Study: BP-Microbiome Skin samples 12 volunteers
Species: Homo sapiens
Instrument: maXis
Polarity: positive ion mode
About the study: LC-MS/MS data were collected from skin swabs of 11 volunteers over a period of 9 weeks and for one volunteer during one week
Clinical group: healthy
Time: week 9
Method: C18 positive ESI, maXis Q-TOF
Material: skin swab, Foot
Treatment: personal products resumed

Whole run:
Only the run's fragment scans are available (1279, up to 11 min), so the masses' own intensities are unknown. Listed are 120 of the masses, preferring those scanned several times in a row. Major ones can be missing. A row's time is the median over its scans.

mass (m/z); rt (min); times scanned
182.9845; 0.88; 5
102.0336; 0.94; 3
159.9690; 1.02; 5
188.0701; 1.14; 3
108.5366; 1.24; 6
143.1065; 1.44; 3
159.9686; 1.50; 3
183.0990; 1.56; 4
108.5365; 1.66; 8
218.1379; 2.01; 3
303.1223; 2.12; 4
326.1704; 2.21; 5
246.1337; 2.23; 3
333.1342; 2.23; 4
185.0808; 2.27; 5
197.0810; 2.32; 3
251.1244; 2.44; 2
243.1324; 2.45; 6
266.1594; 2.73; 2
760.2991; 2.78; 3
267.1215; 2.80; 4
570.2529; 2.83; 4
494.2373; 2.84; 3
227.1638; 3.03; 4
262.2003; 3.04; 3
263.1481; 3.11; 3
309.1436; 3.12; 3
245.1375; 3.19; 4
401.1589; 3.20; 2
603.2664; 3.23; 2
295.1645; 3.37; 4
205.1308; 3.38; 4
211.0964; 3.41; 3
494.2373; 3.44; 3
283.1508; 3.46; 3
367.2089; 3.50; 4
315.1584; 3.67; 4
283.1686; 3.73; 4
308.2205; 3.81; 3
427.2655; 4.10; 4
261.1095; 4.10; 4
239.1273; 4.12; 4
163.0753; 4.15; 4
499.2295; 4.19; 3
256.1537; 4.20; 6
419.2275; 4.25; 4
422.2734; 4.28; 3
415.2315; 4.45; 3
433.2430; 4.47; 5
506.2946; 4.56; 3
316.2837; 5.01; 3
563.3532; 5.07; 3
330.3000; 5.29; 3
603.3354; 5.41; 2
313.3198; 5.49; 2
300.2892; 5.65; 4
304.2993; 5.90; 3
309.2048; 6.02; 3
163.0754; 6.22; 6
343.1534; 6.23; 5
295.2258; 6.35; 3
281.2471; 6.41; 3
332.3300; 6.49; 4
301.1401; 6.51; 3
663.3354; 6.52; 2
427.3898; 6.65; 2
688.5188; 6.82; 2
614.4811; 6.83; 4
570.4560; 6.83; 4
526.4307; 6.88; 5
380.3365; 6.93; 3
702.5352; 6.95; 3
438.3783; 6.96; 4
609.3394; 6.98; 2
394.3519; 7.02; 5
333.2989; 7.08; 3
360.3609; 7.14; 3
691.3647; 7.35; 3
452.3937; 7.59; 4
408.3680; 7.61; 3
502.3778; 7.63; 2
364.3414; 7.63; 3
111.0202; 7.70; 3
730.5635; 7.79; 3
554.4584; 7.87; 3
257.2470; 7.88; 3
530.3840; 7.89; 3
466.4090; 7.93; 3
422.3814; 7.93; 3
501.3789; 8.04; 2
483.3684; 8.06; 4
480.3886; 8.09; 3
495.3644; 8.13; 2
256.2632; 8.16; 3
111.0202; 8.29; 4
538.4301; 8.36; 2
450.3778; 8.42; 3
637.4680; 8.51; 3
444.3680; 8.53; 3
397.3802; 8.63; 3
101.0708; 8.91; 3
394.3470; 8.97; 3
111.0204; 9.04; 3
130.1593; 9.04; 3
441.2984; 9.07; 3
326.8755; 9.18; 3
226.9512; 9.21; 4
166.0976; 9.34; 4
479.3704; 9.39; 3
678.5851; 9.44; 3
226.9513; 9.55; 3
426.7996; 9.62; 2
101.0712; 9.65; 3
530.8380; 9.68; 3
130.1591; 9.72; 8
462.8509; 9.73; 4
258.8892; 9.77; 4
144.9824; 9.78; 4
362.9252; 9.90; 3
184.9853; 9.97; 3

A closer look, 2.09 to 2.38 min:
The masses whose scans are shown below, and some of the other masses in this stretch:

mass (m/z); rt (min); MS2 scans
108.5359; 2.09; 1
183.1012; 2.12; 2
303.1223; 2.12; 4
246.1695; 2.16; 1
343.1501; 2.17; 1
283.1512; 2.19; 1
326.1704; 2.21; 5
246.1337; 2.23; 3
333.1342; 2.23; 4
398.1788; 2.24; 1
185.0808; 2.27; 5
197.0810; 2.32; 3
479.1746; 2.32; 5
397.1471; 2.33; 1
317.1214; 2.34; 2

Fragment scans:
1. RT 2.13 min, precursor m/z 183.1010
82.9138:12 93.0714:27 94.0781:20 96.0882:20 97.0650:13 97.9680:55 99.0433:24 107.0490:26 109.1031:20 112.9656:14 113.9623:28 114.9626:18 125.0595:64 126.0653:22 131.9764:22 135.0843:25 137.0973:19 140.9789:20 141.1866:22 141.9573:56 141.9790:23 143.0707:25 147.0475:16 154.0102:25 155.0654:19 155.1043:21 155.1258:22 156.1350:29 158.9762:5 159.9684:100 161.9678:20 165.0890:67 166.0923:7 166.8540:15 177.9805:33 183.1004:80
Ion formula probably C10H15O3+. Much of the strong signal is not assigned to this ion.

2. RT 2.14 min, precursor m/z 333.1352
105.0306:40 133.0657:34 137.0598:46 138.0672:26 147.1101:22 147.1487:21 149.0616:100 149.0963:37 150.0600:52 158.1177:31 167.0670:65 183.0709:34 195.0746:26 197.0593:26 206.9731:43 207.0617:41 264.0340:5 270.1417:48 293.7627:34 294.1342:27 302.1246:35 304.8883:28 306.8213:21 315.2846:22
Ion formula probably C18H21O6+. A better scan would help confirm this. Much of the strong signal is not assigned to this ion.

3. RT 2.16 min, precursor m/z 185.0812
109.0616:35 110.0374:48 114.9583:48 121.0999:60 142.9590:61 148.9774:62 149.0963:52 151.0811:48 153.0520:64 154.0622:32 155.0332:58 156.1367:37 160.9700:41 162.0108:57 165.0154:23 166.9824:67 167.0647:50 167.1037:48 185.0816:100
Ion formula probably C9H13O4+. A better scan would help confirm this. Much of the strong signal is not assigned to this ion.

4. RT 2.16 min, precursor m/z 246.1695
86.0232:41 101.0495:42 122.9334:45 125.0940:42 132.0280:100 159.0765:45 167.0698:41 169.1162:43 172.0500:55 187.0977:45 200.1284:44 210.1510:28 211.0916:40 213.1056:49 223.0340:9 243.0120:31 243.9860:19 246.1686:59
Ion formula probably C12H24NO4+. A better scan would help confirm this.

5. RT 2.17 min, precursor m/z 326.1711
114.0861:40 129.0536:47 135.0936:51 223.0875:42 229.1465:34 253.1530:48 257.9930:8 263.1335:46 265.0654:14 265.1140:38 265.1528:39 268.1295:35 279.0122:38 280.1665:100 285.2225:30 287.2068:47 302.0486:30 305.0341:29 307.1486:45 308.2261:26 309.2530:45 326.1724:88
Ion formula probably C15H24N3O5+. A better scan would help confirm this. Much of the strong signal is not assigned to this ion.

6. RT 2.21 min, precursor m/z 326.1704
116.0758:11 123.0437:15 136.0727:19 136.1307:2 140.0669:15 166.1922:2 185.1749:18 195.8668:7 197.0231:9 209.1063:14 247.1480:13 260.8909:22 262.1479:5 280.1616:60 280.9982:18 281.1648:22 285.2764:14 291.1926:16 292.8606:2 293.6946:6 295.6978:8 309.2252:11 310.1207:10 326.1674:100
Ion formula probably C15H24N3O5+. A better scan would help confirm this.

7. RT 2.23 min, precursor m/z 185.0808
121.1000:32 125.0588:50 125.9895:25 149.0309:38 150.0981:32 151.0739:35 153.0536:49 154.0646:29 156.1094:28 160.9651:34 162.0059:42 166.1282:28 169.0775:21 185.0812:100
Likely formula C9H12O4 ([M+H]+, ion C9H13O4+).

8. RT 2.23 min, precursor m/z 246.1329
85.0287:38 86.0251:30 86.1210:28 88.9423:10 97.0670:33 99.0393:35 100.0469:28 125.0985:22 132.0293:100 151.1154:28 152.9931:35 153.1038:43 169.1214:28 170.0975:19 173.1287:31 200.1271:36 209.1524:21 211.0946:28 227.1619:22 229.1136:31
Ion formula probably C11H20NO5+. This spectrum alone may not be enough to confirm it. Much of the strong signal is not assigned to this ion.

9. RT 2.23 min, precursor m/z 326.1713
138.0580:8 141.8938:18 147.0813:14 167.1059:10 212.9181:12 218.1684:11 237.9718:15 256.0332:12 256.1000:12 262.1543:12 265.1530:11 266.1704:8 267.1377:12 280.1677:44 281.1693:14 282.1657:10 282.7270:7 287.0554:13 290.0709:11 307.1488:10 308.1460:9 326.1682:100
Ion formula probably C15H24N3O5+. A better scan would help confirm this.

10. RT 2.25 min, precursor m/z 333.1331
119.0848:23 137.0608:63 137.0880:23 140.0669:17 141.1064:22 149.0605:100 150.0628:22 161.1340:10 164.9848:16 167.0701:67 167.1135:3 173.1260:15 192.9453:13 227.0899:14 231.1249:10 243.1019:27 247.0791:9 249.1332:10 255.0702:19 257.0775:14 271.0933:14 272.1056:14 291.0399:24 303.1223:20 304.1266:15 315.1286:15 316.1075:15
Ion formula probably C18H21O6+. Confidence 0.57.
Assigned peaks:
119.0848: C9H11+
137.0608: C8H9O2+
149.0605: C9H9O2+
167.0701: C9H11O3+
227.0899: C11H15O5+
243.1019: C15H15O3+ (C3H6O3 lost)
303.1223: C17H19O5+ (CH2O lost)

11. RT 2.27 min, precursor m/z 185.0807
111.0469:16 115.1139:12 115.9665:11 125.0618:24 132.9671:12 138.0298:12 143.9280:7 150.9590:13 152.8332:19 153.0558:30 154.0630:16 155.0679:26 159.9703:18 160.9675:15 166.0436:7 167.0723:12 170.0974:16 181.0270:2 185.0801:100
Likely formula C9H12O4 ([M+H]+, ion C9H13O4+).

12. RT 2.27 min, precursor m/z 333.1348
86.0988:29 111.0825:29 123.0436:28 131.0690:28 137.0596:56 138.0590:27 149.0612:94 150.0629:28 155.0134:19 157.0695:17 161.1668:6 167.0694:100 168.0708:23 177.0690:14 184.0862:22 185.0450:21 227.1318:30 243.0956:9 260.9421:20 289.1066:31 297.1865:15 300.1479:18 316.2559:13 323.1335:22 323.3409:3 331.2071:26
Ion formula probably C18H21O6+. A better scan would help confirm this.

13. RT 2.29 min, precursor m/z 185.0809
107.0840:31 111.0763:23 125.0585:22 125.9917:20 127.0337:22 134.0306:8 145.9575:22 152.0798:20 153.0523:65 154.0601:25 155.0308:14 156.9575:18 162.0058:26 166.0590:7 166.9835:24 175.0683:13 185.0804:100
Ion formula probably C9H13O4+. May be an in-source fragment. Much of the strong signal is not assigned to this ion.

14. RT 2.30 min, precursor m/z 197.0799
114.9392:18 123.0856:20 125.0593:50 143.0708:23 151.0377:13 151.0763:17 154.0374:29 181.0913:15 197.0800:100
Ion formula probably C10H13O4+. Confidence 0.82.
Candidates for C10H12O4 [M+H]+, with the chance of each:
Ethyl vanillate, CCOC(=O)c1ccc(O)c(OC)c1 0.13
not listed 0.87
Assigned peaks:
125.0593: C7H9O2+ (C3H4O2 lost)
143.0708: C7H11O3+ (C3H2O lost)
151.0377: C8H7O3+ (C2H6O lost)
151.0763: C9H11O2+ (CH2O2 lost)
197.0800: precursor

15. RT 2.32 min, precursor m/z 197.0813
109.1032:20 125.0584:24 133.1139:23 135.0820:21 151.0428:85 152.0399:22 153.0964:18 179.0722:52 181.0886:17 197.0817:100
Composition C10H13O4+; not identified further. A better scan would help confirm this. Much of the strong signal is not assigned to this ion.

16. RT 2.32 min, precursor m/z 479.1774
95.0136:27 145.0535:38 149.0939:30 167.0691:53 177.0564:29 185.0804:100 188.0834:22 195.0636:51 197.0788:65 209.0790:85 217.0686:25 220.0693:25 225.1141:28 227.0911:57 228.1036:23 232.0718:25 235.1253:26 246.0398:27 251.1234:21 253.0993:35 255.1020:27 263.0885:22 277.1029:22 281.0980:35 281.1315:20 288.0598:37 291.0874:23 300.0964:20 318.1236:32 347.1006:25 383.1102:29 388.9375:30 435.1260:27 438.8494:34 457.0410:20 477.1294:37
Tentatively Kelampayoside A, COc1cc(OC2OC(COC3OCC(O)(CO)C3O)C(O)C(O)C2O)cc(OC)c1OC or a related isomer (C20H30O13, [M+H]+).

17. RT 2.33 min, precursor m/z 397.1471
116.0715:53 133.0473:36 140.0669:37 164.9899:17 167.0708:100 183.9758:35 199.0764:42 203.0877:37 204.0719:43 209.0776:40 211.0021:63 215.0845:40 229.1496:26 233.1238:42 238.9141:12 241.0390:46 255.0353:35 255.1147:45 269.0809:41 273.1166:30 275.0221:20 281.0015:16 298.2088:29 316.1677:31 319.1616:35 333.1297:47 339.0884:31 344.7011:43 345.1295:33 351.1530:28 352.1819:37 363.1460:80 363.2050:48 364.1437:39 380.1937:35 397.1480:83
Neutral losses: CH2O2 + H2O to 333.1297. By mass alone: 116.0715 C5H10NO2+.

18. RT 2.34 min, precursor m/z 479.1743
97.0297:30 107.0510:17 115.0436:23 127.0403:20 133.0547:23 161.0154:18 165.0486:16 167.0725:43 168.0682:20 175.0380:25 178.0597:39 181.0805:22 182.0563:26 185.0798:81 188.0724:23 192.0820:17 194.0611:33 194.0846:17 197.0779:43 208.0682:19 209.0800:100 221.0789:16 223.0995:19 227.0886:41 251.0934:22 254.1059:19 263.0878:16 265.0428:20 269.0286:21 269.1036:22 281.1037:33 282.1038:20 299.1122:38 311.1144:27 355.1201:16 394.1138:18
Tentatively Kelampayoside A, COc1cc(OC2OC(COC3OCC(O)(CO)C3O)C(O)C(O)C2O)cc(OC)c1OC or a related isomer (C20H30O13, [M+H]+). Much of the strong signal is not assigned to this ion.

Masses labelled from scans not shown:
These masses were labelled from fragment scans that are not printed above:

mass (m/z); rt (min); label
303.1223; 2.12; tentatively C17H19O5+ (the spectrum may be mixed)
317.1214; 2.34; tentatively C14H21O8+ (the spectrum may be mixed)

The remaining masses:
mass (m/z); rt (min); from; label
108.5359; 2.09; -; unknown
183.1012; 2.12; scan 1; tentatively C10H15O3+ (the spectrum may be mixed)
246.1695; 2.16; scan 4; tentatively C12H24NO4+
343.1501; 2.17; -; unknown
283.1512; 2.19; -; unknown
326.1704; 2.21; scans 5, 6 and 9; tentatively C15H24N3O5+ (the spectrum may be mixed)
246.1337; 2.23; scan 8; tentatively C11H20NO5+ (the spectrum may be mixed)
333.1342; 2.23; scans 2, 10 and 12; tentatively C18H21O6+ (the spectrum may be mixed)
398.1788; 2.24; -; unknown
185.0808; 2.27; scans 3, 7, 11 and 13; probably C9H12O4 [M+H]+
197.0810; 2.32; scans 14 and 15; tentatively C10H13O4+
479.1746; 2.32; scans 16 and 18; tentatively Kelampayoside A or an isomer, C20H30O13 [M+H]+
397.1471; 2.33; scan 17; unknown